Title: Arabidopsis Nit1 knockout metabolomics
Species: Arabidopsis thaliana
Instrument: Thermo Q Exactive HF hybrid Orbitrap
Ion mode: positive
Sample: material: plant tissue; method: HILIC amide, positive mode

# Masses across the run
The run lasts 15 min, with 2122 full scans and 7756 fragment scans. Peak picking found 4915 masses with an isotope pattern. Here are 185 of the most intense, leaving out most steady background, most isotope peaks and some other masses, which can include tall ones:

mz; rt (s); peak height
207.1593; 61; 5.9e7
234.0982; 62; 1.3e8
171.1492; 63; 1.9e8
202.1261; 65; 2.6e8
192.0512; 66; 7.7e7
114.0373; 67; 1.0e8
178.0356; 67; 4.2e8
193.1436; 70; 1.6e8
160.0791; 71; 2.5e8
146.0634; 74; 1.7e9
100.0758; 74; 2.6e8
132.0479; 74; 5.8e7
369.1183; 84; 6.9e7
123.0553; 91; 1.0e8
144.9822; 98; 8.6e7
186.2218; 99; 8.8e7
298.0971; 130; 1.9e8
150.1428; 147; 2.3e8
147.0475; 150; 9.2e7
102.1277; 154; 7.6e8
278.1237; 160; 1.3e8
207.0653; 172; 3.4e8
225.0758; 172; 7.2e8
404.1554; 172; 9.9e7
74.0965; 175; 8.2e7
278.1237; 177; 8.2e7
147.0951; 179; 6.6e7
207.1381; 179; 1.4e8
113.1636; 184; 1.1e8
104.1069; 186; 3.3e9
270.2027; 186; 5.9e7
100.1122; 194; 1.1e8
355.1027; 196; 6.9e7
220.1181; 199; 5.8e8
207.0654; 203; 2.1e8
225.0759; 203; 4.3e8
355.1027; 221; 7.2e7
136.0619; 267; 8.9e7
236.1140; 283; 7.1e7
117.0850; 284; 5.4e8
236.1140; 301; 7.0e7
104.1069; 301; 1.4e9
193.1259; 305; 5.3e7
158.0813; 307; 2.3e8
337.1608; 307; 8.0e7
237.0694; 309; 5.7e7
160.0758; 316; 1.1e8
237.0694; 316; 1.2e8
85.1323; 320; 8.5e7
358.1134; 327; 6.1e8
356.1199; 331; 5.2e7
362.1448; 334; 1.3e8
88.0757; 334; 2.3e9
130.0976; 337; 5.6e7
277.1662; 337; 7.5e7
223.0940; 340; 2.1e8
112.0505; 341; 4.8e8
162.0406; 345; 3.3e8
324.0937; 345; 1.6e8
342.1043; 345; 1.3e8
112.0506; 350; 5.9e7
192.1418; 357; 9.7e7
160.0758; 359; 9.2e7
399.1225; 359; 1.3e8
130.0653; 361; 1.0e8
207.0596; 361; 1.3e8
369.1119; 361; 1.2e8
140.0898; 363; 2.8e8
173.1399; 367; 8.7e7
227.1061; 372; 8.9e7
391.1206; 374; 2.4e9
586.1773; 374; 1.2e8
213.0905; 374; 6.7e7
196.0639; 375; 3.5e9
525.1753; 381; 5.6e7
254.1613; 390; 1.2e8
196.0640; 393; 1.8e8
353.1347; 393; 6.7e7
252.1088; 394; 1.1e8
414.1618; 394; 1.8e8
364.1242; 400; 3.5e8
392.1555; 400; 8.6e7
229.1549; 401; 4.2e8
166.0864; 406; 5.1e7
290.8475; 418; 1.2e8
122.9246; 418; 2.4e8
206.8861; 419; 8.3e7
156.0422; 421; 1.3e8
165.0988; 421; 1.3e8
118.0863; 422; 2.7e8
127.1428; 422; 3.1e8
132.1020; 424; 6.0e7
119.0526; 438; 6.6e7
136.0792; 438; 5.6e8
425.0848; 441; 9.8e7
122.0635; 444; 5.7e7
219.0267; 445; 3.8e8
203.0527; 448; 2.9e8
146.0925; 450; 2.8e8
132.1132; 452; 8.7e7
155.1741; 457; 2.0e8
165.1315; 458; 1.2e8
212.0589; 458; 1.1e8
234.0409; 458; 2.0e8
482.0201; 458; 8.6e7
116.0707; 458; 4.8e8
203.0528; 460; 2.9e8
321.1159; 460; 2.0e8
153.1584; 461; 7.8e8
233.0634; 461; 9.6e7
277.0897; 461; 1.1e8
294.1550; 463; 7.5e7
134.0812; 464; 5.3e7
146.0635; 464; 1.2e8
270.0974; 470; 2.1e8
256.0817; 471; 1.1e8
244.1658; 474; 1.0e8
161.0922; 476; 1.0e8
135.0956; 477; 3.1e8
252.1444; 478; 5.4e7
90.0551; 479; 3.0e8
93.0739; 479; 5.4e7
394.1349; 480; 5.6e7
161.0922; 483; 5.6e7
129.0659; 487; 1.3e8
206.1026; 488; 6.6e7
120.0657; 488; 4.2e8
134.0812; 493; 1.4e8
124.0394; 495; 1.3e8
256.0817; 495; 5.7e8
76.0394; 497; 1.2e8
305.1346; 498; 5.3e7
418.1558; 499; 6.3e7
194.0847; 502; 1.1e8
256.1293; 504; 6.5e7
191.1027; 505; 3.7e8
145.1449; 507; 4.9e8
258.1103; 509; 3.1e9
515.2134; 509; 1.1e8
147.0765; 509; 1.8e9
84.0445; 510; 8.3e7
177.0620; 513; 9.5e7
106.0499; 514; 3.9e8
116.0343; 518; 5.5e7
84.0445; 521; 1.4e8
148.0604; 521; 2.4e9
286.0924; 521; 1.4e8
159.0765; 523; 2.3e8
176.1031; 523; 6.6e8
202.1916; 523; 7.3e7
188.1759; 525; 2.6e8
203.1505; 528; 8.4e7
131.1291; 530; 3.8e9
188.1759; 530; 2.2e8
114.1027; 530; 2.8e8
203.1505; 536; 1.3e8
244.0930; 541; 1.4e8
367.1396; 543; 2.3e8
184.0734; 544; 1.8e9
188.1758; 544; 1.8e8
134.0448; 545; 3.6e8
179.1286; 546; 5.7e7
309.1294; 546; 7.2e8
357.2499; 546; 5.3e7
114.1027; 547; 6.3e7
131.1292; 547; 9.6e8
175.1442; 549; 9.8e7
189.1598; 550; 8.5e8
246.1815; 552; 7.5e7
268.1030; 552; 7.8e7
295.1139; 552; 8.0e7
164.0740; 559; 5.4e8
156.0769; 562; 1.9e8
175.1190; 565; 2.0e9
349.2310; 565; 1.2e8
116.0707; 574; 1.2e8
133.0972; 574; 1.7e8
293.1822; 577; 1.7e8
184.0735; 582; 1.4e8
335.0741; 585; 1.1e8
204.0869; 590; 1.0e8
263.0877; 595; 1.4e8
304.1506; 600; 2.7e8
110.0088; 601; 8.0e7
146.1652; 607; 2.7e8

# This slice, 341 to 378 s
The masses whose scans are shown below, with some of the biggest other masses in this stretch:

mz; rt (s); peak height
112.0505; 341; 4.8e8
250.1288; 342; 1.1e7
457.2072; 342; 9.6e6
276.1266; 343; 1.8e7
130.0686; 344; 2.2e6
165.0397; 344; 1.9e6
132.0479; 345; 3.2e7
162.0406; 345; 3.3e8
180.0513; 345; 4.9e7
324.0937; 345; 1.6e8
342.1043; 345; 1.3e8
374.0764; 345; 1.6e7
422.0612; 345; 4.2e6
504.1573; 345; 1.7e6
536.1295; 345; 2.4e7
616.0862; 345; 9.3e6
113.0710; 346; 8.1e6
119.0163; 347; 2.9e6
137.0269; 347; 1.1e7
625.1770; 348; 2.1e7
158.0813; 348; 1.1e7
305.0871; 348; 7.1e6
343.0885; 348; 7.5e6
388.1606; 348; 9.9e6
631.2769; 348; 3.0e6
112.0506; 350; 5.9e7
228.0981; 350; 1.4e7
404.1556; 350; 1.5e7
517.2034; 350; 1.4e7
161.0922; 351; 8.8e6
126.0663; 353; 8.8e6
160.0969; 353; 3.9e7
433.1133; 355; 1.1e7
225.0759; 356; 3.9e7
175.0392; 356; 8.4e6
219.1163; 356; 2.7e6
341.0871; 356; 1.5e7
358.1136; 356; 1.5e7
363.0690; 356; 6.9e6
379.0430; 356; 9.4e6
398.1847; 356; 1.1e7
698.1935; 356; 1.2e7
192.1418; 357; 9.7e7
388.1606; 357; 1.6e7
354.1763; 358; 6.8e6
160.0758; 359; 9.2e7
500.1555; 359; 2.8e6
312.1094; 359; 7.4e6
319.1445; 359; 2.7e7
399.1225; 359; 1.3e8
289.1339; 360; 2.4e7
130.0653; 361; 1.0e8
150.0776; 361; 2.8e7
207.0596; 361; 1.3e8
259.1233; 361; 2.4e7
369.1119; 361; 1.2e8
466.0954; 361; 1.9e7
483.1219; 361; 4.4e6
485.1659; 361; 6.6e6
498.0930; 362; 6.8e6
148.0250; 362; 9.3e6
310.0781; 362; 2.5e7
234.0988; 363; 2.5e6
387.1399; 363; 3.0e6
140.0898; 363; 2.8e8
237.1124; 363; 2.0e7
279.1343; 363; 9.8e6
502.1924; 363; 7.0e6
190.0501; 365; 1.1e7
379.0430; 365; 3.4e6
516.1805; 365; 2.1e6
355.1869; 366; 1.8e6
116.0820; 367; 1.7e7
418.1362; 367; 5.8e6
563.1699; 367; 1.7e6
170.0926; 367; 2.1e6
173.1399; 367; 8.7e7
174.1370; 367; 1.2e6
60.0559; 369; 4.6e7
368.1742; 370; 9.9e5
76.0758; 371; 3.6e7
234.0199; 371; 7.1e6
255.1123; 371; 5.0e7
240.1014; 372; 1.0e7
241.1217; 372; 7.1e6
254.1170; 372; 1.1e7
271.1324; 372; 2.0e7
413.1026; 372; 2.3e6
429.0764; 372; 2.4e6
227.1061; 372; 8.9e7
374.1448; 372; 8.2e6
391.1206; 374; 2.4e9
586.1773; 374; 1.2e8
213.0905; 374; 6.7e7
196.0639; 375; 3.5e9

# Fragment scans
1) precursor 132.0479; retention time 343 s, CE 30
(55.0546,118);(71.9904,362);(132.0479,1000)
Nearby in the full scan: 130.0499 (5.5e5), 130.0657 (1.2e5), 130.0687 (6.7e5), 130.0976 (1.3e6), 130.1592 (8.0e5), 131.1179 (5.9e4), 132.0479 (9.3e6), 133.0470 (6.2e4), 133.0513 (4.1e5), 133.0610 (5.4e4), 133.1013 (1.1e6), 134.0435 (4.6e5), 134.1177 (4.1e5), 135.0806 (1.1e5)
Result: C5H10NOS+; most likely C5H9NOS as [M+H]+. No structure assigned. Class: Isothiocyanates.
Peak formulas, by exact mass: m/z 55.0546 C4H7+ (CH3NOS lost); m/z 71.9904 C2H2NS+ (C3H8O lost); m/z 132.0479 C5H10NOS+ (precursor)
Structure candidates for C5H9NOS [M+H]+, most likely first: 4-isothiocyanatobutan-1-ol, OCCCCN=C=S, p=0.15; 4-isothiocyanatobutan-2-ol, CC(O)CCN=C=S (in silico), p=0.04; something else, p=0.81

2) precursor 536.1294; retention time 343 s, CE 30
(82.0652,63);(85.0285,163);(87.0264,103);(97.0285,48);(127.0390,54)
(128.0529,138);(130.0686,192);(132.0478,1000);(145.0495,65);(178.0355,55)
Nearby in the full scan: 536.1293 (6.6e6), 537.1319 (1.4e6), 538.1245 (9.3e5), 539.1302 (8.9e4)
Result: Ion formula probably C18H34NO11S3+. Class: Organooxygen compounds.
Peak formulas, by exact mass: m/z 82.0652 C5H8N+; m/z 85.0285 C4H5O2+; m/z 87.0264 C4H7S+; m/z 97.0285 C5H5O2+; m/z 127.0390 C6H7O3+; m/z 128.0529 C6H10NS+; m/z 130.0686 C6H12NS+; m/z 132.0478 C5H10NOS+; m/z 145.0495 C6H9O4+

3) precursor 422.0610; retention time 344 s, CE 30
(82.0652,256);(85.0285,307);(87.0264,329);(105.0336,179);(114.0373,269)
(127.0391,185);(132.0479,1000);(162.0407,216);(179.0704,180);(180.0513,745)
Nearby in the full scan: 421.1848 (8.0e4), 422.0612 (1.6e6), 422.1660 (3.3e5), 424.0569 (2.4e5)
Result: [M+H]+ of C12H23NO9S3; best candidate, uncertain: 4-Methylthiobutyl glucosinolate, CSCCCCC(=NOS(=O)(=O)O)SC1OC(CO)C(O)C(O)C1O. Class: Organooxygen compounds.
Peak formulas, by exact mass: m/z 82.0652 C5H8N+; m/z 85.0285 C4H5O2+; m/z 87.0264 C4H7S+; m/z 105.0336 C7H5O+; m/z 114.0373 C5H8NS+; m/z 127.0391 C6H7O3+; m/z 132.0479 C5H10NOS+; m/z 179.0704 C10H11O3+
Structure candidates for C12H23NO9S3 [M+H]+, most likely first: 4-Methylthiobutyl glucosinolate, CSCCCCC(=NOS(=O)(=O)O)SC1OC(CO)C(O)C(O)C1O, p=0.61; something else, p=0.39

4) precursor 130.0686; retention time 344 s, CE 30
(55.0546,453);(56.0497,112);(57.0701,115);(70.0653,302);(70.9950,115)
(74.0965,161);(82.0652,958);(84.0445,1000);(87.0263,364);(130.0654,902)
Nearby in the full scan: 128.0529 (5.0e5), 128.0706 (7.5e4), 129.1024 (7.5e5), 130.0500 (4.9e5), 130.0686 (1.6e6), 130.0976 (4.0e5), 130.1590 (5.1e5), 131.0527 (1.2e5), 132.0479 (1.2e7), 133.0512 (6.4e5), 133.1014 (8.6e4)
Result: Appears at about the same time as scan 2, whose fragments include this mass, so it may be a piece formed before the scan. From this scan alone: Mass differences fit CH4S to 82.0652, C3H9N to 70.9950. Low-mass fragments fit 82.0652 C5H8N+, 70.0653 C4H8N+, 57.0701 C4H9+, 56.0497 C3H6N+, 55.0546 C4H7+. Often a marker: 70.0653 (proline immonium); isomers are possible.

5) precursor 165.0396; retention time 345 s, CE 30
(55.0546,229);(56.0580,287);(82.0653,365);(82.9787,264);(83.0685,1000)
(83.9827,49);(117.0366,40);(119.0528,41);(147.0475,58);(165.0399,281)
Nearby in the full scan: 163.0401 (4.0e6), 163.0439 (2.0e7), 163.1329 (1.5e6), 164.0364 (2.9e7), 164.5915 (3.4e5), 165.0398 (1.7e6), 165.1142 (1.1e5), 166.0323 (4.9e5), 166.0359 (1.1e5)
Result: Not annotated.

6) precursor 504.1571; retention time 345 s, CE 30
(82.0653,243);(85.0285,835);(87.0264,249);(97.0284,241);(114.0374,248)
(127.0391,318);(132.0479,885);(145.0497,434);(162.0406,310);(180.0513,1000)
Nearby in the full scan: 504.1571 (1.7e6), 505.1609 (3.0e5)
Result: Mass differences fit C12H20O10 to 180.0513. Low-mass fragments fit 145.0497 C6H9O4+, 127.0391 C6H7O3+, 97.0284 C5H5O2+, 85.0285 C4H5O2+, 82.0653 C5H8N+. Candidate ion formulas, none certain: C18H34NO11S2+, score 0.12.

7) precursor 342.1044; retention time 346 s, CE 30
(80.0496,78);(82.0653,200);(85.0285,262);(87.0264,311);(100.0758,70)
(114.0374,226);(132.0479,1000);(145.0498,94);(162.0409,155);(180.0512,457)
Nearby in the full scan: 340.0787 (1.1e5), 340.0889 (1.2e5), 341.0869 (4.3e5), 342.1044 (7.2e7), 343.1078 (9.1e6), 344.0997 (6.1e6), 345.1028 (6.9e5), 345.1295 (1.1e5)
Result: [M+H]+ of C12H23NO6S2; best candidate, uncertain: 4-(methylthio)butyldesulfoglucosinolate, CSCCCCC(=NO)SC1OC(CO)C(O)C(O)C1O. Class: Organooxygen compounds.
Peak formulas, by exact mass: m/z 80.0496 C5H6N+; m/z 82.0653 C5H8N+; m/z 85.0285 C4H5O2+; m/z 87.0264 C4H7S+; m/z 100.0758 C5H10NO+; m/z 114.0374 C5H8NS+; m/z 132.0479 C5H10NOS+; m/z 145.0498 C6H9O4+ (C6H15NO2S2 lost); m/z 162.0409 C6H12NS2+ (C6H12O6 lost); m/z 180.0512 C6H14NOS2+ (C6H10O5 lost)
Structure candidates for C12H23NO6S2 [M+H]+, most likely first: 4-(methylthio)butyldesulfoglucosinolate, CSCCCCC(=NO)SC1OC(CO)C(O)C(O)C1O, p=0.67; something else, p=0.33

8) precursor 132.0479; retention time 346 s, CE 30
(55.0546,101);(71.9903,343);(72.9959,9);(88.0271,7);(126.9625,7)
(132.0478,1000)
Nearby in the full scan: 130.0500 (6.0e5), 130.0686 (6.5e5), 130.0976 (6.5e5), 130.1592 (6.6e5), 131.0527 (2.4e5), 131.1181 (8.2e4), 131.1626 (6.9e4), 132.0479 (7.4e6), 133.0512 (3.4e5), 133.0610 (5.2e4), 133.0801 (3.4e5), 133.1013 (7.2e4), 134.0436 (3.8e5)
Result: Elutes with scan 7, whose fragments include this mass, so it may be a piece formed before the scan. From this scan alone: C5H10NOS+; most likely C5H9NOS as [M+H]+. No structure assigned.
Peak formulas, by exact mass: m/z 55.0546 C4H7+ (CH3NOS lost); m/z 71.9903 C2H2NS+ (C3H8O lost); m/z 132.0478 C5H10NOS+ (precursor)
Structure candidates for C5H9NOS [M+H]+, most likely first: 4-hydroxybutyl thiocyanate, N#CSCCCCO, p=0.11; O=[SH]1=NCCCC=C1, p=0.08; 4,4-dimethyl-5H-1,3-thiazole 1-oxide, CC1(C)CS(=O)C=N1, p=0.06; 4-isothiocyanatobutan-1-ol, OCCCCN=C=S, p=0.03; something else, p=0.72

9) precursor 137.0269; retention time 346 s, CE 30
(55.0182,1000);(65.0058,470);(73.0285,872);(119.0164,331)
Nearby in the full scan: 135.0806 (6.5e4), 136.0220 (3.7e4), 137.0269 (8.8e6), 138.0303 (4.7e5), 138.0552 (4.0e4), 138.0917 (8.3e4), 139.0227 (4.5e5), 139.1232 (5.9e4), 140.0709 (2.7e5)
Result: [M+H]+ of C4H8O3S, probably 3-methylsulfinylpropanoic acid, C[S+]([O-])CCC(=O)O. Class: Sulfoxides.
Peak formulas, by exact mass: m/z 55.0182 C3H3O+; m/z 65.0058 CH5OS+ (C3H4O2 lost); m/z 73.0285 C3H5O2+ (CH4OS lost); m/z 119.0164 C4H7O2S+ (H2O lost)
Structure candidates for C4H8O3S [M+H]+, most likely first: 3-methylsulfinylpropanoic acid, C[S+]([O-])CCC(=O)O, p=0.72; something else, p=0.28

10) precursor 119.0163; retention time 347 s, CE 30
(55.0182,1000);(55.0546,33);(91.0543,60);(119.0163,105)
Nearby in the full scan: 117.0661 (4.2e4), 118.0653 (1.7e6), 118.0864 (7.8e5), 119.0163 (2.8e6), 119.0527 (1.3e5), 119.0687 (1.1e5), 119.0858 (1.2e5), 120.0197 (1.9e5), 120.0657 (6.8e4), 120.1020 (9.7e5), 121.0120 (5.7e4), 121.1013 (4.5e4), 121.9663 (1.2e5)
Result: Elutes with scan 9, and together they fit one molecule, C4H8O3S, as [M+H]+ there and [M+H-H2O]+ here. So this ion is probably C4H7O2S+.
Peak formulas, by exact mass: m/z 55.0182 C3H3O+ (CH4OS lost); m/z 119.0163 C4H7O2S+ (precursor)
Structure candidates for C4H6O2S [M+H]+, most likely first: methylsulfanyl prop-2-enoate, C=CC(=O)OSC, p=0.27; sulfanylmethyl prop-2-enoate, C=CC(=O)OCS, p=0.11; something else, p=0.62

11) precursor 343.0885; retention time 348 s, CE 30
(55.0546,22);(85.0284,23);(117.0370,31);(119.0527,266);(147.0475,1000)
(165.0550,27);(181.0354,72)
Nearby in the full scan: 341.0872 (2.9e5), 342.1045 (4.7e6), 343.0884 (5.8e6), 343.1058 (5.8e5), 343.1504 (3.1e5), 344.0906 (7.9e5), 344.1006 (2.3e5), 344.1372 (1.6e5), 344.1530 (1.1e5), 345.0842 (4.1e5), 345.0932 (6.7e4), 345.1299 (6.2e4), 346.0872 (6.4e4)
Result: Candidate ion formulas, none certain: C12H23O7S2+, score 0.56. If right, neutral C12H22O7S2, [M+H]+. Assuming C12H23O7S2+: fragment formulas: 147.0475 C6H11O2S+, 119.0527 C5H11OS+.

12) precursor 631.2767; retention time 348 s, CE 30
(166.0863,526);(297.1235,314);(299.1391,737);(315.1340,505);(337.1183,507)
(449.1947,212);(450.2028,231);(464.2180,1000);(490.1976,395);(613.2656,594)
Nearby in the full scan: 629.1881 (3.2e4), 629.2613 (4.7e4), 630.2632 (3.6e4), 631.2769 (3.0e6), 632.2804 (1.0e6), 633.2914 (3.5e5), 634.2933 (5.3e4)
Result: [M+H]+ of C34H38N4O8; a weak lead is Brassica napus non-fluorescent chlorophyll catabolite 3, C=CC1=C(C)C(Cc2[nH]c(C3c4[nH]c(Cc5[nH]c(C=O)c(C)c5CCO)c(C)c4C(=O)C3C(=O)O)c(CCC(=O)O)c2C)NC1=O or something close to it. Class: Tetrapyrroles and derivatives.
Peak formulas, by exact mass: m/z 166.0863 C9H12NO2+; m/z 297.1235 C17H17N2O3+; m/z 299.1391 C17H19N2O3+; m/z 315.1340 C17H19N2O4+; m/z 337.1183 C19H17N2O4+; m/z 449.1947 C25H27N3O5+•; m/z 450.2028 C25H28N3O5+ (C9H11NO3 lost); m/z 464.2180 C26H30N3O5+ (C8H9NO3 lost); m/z 490.1976 C27H28N3O6+ (C7H11NO2 lost); m/z 613.2656 C34H37N4O7+ (H2O lost)
Structure candidates for C34H38N4O8 [M+H]+, most likely first: Brassica napus non-fluorescent chlorophyll catabolite 3, C=CC1=C(C)C(Cc2[nH]c(C3c4[nH]c(Cc5[nH]c(C=O)c(C)c5CCO)c(C)c4C(=O)C3C(=O)O)c(CCC(=O)O)c2C)NC1=O, p=0.42; something else, p=0.58

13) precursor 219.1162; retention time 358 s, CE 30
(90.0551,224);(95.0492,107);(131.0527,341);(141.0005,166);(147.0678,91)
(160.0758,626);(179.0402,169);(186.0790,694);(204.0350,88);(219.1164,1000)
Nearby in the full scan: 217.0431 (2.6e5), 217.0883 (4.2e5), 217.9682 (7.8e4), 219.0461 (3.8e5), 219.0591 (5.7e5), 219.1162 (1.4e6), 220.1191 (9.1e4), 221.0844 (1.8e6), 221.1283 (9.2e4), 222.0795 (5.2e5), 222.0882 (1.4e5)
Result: Composition C9H19N2O2S+; not identified further. This scan alone may not settle the call.

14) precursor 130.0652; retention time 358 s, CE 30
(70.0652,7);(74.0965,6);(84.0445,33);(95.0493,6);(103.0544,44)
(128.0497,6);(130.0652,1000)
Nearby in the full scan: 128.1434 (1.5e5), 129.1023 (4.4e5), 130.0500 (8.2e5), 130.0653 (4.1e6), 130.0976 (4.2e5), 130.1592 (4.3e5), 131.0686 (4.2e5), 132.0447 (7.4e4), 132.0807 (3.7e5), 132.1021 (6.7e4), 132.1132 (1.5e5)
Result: Composition C9H8N+; not identified further.

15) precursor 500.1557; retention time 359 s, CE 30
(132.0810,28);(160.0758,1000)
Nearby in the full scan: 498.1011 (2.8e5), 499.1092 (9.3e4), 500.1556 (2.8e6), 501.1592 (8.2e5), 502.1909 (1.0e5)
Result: Candidate ion formulas, none certain: C25H26NO10+, score 0.90.

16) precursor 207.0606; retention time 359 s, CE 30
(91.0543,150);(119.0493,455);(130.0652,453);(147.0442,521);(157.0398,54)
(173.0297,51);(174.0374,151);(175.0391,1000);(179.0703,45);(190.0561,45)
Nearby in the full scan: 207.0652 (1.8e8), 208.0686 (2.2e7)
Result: Low-mass fragments fit 130.0652 C9H8N+, 91.0543 C7H7+. Often a marker: 130.0652 (indole methylene); isomers are possible. The spectrum may be mixed.

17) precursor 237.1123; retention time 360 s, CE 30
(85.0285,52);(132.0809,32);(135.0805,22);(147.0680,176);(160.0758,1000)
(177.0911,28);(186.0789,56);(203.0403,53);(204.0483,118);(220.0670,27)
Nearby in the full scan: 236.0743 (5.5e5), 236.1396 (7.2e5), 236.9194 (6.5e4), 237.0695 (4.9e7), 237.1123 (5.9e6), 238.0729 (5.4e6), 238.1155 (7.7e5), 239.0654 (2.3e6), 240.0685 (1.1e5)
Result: Composition C13H17O4+; not identified further. This scan alone may not settle the call. Much of the strong signal is not assigned to this ion. The spectrum may be mixed.

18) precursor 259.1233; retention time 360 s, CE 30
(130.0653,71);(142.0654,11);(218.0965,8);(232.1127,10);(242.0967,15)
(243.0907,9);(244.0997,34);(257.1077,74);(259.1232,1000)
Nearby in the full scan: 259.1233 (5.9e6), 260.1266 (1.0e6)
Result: Composition C18H15N2+; not identified further.
Peak formulas, by exact mass: m/z 130.0653 C9H8N+ (C9H7N lost); m/z 142.0654 C10H8N+ (C8H7N lost); m/z 218.0965 C16H12N+ (C2H3N lost); m/z 232.1127 C17H14N+ (HCN lost); m/z 242.0967 C18H12N+ (NH3 lost); m/z 244.0997 C17H12N2+•; m/z 259.1232 C18H15N2+ (precursor)

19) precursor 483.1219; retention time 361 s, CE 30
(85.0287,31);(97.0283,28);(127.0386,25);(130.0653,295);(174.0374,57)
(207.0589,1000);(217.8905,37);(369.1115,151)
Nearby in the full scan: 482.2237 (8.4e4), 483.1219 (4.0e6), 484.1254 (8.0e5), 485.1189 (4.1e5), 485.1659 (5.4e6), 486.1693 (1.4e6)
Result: Ion formula probably C16H27N4O9S2+.
Peak formulas, by exact mass: m/z 130.0653 C9H8N+; m/z 174.0374 C10H8NS+; m/z 207.0589 C10H11N2OS+

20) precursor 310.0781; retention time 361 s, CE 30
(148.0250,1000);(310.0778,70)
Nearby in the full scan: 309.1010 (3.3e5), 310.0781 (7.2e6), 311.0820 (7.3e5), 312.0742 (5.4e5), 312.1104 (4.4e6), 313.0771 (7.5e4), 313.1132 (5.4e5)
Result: Ion formula probably C11H20NO5S2+.
Peak formulas, by exact mass: m/z 148.0250 C5H10NS2+ (C6H10O5 lost); m/z 310.0778 C11H20NO5S2+ (precursor)
Structure candidates for C11H19NO5S2 [M+H]+, most likely first: CSC=CCC(=N)SC1OC(CO)C(O)C(O)C1O (in silico), p=0.12; something else, p=0.88

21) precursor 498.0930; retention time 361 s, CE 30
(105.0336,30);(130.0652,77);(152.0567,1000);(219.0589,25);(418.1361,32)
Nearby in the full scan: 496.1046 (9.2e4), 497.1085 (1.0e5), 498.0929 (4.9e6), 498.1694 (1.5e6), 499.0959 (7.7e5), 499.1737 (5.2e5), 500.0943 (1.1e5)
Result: C18H20N5O10S+; most likely C18H19N5O10S as [M+H]+. No structure assigned. Class: Purine nucleosides.
Peak formulas, by exact mass: m/z 130.0652 C9H8N+; m/z 152.0567 C5H6N5O+

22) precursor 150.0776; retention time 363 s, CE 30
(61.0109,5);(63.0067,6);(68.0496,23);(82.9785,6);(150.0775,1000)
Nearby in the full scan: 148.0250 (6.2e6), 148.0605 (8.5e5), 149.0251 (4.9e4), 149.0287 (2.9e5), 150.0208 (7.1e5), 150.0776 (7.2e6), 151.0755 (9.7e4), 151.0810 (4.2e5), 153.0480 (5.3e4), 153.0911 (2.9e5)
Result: C6H8N5+; most likely C6H7N5 as [M+H]+. No structure assigned.
Peak formulas, by exact mass: m/z 68.0496 C4H6N+ (C2H2N4 lost); m/z 150.0775 C6H8N5+ (precursor)
Structure candidates for C6H7N5 [M+H]+, most likely first: CNc1ncnc2nc[nH]c12, p=0.17; something else, p=0.83

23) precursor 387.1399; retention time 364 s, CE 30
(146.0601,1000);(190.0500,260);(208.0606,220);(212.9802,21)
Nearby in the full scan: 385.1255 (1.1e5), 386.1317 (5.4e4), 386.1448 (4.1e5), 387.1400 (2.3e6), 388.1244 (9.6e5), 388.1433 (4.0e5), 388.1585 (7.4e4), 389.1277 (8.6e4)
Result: C16H23N2O9+; most likely C16H19NO9 as [M+NH4]+. No structure assigned.
Peak formulas, by exact mass: m/z 146.0601 C9H8NO+; m/z 190.0500 C10H8NO3+ (C6H15NO6 lost); m/z 208.0606 C10H10NO4+ (C6H13NO5 lost)
Structure candidates for C16H19NO9 [M+NH4]+, most likely first: O=C(O)CC1(OC2OC(CO)C(O)C(O)C2O)C(=O)Nc2ccccc21, p=0.29; O=C(O)CC1(O)C(=O)N(C2OC(CO)C(O)C(O)C2O)c2ccccc21, p=0.18; O=C(O)C1=CC(O)c2cccc(OC3OC(CO)C(O)C(O)C3O)c2N1, p=0.08; something else, p=0.45

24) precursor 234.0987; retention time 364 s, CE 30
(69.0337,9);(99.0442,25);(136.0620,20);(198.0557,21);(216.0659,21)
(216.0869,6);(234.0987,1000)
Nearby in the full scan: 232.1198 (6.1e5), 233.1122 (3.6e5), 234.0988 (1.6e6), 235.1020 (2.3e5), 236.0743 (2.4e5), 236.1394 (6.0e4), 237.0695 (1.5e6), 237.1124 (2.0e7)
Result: Ion formula probably C10H12N5O2+. This scan alone may not settle the call.
Peak formulas, by exact mass: m/z 69.0337 C4H5O+ (C6H7N5O lost); m/z 99.0442 C5H7O2+ (C5H5N5 lost); m/z 136.0620 C5H6N5+ (C5H6O2 lost); m/z 234.0987 C10H12N5O2+ (precursor)

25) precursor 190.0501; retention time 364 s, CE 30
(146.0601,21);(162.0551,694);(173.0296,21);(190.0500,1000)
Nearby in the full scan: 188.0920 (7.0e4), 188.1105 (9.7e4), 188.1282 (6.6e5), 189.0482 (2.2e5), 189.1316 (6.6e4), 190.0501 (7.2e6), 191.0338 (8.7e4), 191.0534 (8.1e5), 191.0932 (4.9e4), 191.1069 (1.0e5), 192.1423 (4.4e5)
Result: [M+H]+ of C10H7NO3; best candidate, uncertain: Kynurenic acid, O=C(O)c1cc(=O)c2ccccc2[nH]1.
Peak formulas, by exact mass: m/z 162.0551 C9H8NO2+ (CO lost); m/z 190.0500 C10H8NO3+ (precursor)
Structure candidates for C10H7NO3 [M+H]+, most likely first: Kynurenic acid, O=C(O)c1cc(=O)c2ccccc2[nH]1, p=0.52; 8-hydroxy-2-quinolinecarboxylic acid, O=C(O)c1ccc2cccc(O)c2n1, p=0.07; something else, p=0.41

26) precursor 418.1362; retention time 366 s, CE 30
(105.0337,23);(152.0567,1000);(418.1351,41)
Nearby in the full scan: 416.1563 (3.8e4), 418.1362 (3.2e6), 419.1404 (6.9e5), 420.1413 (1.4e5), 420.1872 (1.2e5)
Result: C18H20N5O7+; most likely C18H19N5O7 as [M+H]+. No structure assigned. Class: Purine nucleosides.
Peak formulas, by exact mass: m/z 152.0567 C5H6N5O+; m/z 418.1351 C18H20N5O7+ (precursor)

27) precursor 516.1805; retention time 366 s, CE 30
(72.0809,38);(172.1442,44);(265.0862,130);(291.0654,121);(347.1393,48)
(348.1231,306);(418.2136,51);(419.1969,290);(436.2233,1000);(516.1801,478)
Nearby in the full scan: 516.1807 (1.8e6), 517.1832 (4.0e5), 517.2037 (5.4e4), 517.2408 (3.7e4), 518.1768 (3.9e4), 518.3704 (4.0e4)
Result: [M+H]+ of C25H29N3O7S; a weak lead is cadabicine sulfate, O=C1C=Cc2ccc(OS(=O)(=O)O)c(c2)Oc2ccc(cc2)C=CC(=O)NCCCNCCCCN1 or something close to it. Class: Macrolactams.
Peak formulas, by exact mass: m/z 172.1442 C8H18N3O+; m/z 347.1393 C21H19N2O3+ (C4H11NO4S lost); m/z 418.2136 C25H28N3O3+ (H2O4S lost); m/z 419.1969 C25H27N2O4+ (H3NO3S lost); m/z 436.2233 C25H30N3O4+ (SO3 lost); m/z 516.1801 C25H30N3O7S+ (precursor)
Structure candidates for C25H29N3O7S [M+H]+, most likely first: cadabicine sulfate, O=C1C=Cc2ccc(OS(=O)(=O)O)c(c2)Oc2ccc(cc2)C=CC(=O)NCCCNCCCCN1, p=0.33; O=C1C=Cc2ccc(cc2)Oc2cc(ccc2OS(=O)(=O)O)C=CC(=O)NCCCNCCCCN1 (in silico), p=0.05; something else, p=0.62

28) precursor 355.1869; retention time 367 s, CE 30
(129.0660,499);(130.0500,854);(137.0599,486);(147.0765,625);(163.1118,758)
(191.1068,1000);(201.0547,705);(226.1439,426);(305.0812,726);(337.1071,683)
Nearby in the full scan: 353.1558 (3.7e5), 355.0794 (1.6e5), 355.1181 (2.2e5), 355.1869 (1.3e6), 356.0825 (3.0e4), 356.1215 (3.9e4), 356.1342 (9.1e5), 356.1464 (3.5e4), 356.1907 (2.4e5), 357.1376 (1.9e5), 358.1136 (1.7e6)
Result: C17H27N2O6+; most likely C17H26N2O6 as [M+H]+. No structure assigned. Class: Carboxylic acids and derivatives. This scan alone may not settle the call.
Peak formulas, by exact mass: m/z 129.0660 C5H9N2O2+; m/z 130.0500 C5H8NO3+; m/z 137.0599 C8H9O2+; m/z 147.0765 C5H11N2O3+; m/z 163.1118 C11H15O+ (C6H12N2O5 lost); m/z 191.1068 C12H15O2+ (C5H12N2O4 lost); m/z 226.1439 C12H20NO3+ (C5H7NO3 lost)

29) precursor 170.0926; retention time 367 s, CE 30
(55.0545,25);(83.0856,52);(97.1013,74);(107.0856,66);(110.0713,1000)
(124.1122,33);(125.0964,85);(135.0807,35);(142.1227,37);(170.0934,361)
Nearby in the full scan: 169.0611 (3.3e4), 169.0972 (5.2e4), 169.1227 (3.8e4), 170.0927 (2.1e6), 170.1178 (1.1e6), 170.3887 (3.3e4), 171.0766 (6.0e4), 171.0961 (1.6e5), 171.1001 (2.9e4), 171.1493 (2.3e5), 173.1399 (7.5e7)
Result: [M+H]+ of C7H11N3O2, probably Histidine methyl ester, COC(=O)C(N)Cc1c[nH]cn1. Class: Carboxylic acids and derivatives.
Peak formulas, by exact mass: m/z 83.0856 C6H11+ (CHN3O2 lost); m/z 110.0713 C5H8N3+ histidine immonium; m/z 170.0934 C7H12N3O2+ (precursor)
Structure candidates for C7H11N3O2 [M+H]+, most likely first: Histidine methyl ester, COC(=O)C(N)Cc1c[nH]cn1, p=0.78; something else, p=0.22

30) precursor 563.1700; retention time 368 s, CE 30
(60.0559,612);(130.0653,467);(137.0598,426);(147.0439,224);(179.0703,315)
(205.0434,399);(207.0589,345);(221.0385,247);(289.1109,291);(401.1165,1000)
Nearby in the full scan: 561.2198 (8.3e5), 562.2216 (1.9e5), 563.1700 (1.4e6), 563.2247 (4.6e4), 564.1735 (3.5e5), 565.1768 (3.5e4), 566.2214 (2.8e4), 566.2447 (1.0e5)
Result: Mass differences fit C6H10O5 to 401.1165. Low-mass fragments fit 137.0598 C8H9O2+, 130.0653 C9H8N+. Often a marker: 130.0653 (indole methylene); isomers are possible.

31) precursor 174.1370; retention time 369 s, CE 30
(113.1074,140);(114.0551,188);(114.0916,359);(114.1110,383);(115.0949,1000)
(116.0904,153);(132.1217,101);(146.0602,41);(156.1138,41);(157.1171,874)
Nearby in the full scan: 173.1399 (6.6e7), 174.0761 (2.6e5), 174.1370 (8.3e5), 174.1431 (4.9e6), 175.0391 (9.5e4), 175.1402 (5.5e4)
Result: Low-mass fragments fit 114.0916 C6H12NO+, 113.1074 C6H13N2+. The spectrum may be mixed.

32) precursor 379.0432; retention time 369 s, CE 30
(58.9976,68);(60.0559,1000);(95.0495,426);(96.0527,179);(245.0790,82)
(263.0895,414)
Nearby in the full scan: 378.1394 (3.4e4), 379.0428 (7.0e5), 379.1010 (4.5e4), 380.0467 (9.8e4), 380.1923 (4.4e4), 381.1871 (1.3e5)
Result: Composition C15H16KO9+; not identified further. Another ion of the same compound would help confirm this.

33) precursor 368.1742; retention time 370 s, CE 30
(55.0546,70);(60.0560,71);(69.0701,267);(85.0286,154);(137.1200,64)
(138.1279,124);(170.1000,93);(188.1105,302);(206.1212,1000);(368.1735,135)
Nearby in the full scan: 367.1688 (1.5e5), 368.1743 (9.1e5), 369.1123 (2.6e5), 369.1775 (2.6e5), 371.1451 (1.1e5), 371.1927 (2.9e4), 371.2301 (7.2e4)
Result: Mass differences fit C6H10O5 to 206.1212, C6H12O6 to 188.1105. Low-mass fragments fit 138.1279 C9H16N+, 85.0286 C4H5O2+, 69.0701 C5H9+, 55.0546 C4H7+. Candidate ion formulas, none certain: C15H30NO7S+, score 0.29.

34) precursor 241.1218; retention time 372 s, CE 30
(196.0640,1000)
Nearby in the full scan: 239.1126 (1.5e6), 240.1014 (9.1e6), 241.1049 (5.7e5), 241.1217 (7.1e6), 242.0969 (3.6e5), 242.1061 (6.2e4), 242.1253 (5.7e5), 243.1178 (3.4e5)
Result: Ion formula probably C8H21N2O4S+. This scan alone may not settle the call.
Peak formulas, by exact mass: m/z 196.0640 C6H14NO4S+ (C2H7N lost)

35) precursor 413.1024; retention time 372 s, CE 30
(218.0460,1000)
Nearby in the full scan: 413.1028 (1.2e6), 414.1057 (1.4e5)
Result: [2M+Na]+ of C6H13NO4S; a weak lead is MES, O=S(=O)(O)CCN1CCOCC1 or something close to it. Another ion of the same compound would help confirm this.
Peak formulas, by exact mass: m/z 218.0460 C6H13NNaO4S+ (C6H13NO4S lost)

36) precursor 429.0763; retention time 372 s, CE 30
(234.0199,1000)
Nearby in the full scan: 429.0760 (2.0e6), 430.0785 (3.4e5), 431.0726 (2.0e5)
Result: Comes out with scan 35, and together they fit one molecule, C6H13NO4S, as [2M+Na]+ there and [2M+K]+ here. The ion is then C12H26KN2O8S2+.
Peak formulas, by exact mass: m/z 234.0199 C6H13KNO4S+ (C6H13NO4S lost)

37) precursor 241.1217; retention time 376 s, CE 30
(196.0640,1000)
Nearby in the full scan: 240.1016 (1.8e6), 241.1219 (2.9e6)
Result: Composition C8H21N2O4S+; not identified further. This scan alone may not settle the call.
Peak formulas, by exact mass: m/z 196.0640 C6H14NO4S+ (C2H7N lost)

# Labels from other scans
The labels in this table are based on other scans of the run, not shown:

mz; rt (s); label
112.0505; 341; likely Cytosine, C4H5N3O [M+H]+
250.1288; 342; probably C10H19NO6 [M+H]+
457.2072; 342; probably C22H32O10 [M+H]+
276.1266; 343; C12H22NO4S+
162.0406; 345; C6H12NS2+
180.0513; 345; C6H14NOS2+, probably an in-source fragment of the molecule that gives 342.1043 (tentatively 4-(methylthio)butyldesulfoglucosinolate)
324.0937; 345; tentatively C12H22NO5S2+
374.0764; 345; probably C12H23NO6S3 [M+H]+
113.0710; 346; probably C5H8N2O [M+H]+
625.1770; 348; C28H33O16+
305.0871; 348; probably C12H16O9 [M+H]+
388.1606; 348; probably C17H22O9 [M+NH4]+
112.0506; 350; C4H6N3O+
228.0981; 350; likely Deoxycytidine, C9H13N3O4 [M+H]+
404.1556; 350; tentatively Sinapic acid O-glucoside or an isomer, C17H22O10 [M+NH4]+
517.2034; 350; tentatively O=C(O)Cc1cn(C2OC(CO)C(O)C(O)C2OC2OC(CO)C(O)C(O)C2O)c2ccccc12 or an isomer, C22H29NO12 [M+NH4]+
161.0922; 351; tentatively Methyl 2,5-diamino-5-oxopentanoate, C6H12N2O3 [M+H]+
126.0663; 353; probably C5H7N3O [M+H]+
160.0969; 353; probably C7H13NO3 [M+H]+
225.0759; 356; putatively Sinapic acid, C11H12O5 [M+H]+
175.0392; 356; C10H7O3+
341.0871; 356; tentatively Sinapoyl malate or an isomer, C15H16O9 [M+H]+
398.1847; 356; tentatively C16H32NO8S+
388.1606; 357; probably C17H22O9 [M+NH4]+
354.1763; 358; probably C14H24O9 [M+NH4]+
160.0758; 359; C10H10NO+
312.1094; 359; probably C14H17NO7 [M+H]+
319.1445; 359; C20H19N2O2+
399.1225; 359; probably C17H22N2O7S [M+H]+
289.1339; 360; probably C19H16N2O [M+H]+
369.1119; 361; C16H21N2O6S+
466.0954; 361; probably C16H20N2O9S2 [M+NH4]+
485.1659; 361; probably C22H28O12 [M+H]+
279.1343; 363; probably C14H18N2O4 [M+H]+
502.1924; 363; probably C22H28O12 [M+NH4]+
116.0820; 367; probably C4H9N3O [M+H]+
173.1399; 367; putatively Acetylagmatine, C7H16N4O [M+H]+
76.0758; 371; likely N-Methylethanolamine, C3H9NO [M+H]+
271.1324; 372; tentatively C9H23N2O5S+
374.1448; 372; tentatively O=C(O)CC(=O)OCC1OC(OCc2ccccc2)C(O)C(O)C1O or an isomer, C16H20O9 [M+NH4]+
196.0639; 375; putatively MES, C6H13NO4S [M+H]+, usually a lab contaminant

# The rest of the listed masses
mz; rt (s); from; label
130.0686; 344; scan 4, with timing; probably an in-source fragment of the molecule that gives 536.1295 (tentatively C18H34NO11S3+)
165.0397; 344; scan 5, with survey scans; probably an isotope peak of 162.0406
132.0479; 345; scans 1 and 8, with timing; C5H10NOS+, probably an in-source fragment of the molecule that gives 342.1043 (tentatively 4-(methylthio)butyldesulfoglucosinolate)
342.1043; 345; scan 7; tentatively 4-(methylthio)butyldesulfoglucosinolate, C12H23NO6S2 [M+H]+
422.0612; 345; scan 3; tentatively 4-Methylthiobutyl glucosinolate, C12H23NO9S3 [M+H]+
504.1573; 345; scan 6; not assigned
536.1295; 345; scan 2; tentatively C18H34NO11S3+
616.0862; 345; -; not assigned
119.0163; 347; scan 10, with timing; probably [M+H-H2O]+ of the molecule that gives 137.0269 (likely 3-methylsulfinylpropanoic acid)
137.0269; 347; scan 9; likely 3-methylsulfinylpropanoic acid, C4H8O3S [M+H]+
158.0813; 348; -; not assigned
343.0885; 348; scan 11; not assigned
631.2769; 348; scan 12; tentatively Brassica napus non-fluorescent chlorophyll catabolite 3 or an isomer, C34H38N4O8 [M+H]+
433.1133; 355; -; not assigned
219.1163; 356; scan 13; probably C9H19N2O2S+
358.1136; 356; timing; probably [M+NH4]+ of the molecule that gives 341.0871 (tentatively Sinapoyl malate or an isomer)
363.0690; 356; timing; probably [M+Na]+ of the molecule that gives 341.0871 (tentatively Sinapoyl malate or an isomer)
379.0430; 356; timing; probably [M+K]+ of the molecule that gives 341.0871 (tentatively Sinapoyl malate or an isomer)
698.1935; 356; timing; probably [2M+NH4]+ of the molecule that gives 341.0871 (tentatively Sinapoyl malate or an isomer)
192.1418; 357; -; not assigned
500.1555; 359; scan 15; not assigned
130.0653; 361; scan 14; probably C9H8N+
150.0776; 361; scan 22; probably C6H7N5 [M+H]+
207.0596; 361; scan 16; not assigned
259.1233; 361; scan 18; C18H15N2+
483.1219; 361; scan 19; tentatively C16H27N4O9S2+
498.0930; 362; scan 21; probably C18H19N5O10S [M+H]+
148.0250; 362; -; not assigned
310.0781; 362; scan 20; tentatively C11H20NO5S2+
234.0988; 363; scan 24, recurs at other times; tentatively C10H12N5O2+ (perhaps background, or a peak's tail)
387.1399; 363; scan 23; probably C16H19NO9 [M+NH4]+
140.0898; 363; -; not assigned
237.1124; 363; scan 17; probably C13H17O4+ (the spectrum may be mixed)
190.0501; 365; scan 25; tentatively Kynurenic acid, C10H7NO3 [M+H]+
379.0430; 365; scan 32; probably C15H16KO9+
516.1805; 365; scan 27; tentatively cadabicine sulfate or an isomer, C25H29N3O7S [M+H]+
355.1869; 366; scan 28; probably C17H26N2O6 [M+H]+
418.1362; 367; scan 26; probably C18H19N5O7 [M+H]+
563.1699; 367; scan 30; not assigned
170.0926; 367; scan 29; likely Histidine methyl ester, C7H11N3O2 [M+H]+
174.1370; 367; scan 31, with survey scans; probably an isotope peak of 173.1399
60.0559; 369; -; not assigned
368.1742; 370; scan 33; not assigned
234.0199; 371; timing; probably [M+K]+ of the molecule that gives 413.1026 (tentatively MES or an isomer), usually a lab contaminant
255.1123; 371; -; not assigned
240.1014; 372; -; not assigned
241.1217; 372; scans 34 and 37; tentatively C8H21N2O4S+
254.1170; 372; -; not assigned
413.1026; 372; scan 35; tentatively MES or an isomer, C6H13NO4S [2M+Na]+, usually a lab contaminant
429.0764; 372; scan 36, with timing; probably [2M+K]+ of the molecule that gives 413.1026 (tentatively MES or an isomer), usually a lab contaminant
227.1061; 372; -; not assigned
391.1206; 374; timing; probably [2M+H]+ of the molecule that gives 196.0639 (putatively MES), usually a lab contaminant
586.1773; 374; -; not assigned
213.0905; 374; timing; probably [M+NH4]+ of the molecule that gives 196.0639 (putatively MES), usually a lab contaminant

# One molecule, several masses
- At 345 s, 3 masses probably come from one molecule, tentatively 4-(methylthio)butyldesulfoglucosinolate (C12H23NO6S2): 342.1043 [M+H]+, 132.0479 fragment and 180.0513 fragment.
- At 347 s, 2 masses probably come from one molecule, likely 3-methylsulfinylpropanoic acid (C4H8O3S): 137.0269 [M+H]+ and 119.0163 [M+H-H2O]+.
- At 356 s, 5 masses probably come from one molecule, tentatively Sinapoyl malate or an isomer (C15H16O9): 341.0871 [M+H]+, 363.0690 [M+Na]+, 358.1136 [M+NH4]+, 379.0430 [M+K]+ and 698.1935 [2M+NH4]+.
- At 372 s, 3 masses probably come from one molecule, tentatively MES or an isomer (C6H13NO4S), usually a lab contaminant: 413.1026 [2M+Na]+, 234.0199 [M+K]+ and 429.0764 [2M+K]+.
- At 375 s, 3 masses probably come from one molecule, putatively MES (C6H13NO4S), usually a lab contaminant: 196.0639 [M+H]+, 213.0905 [M+NH4]+ and 391.1206 [2M+H]+.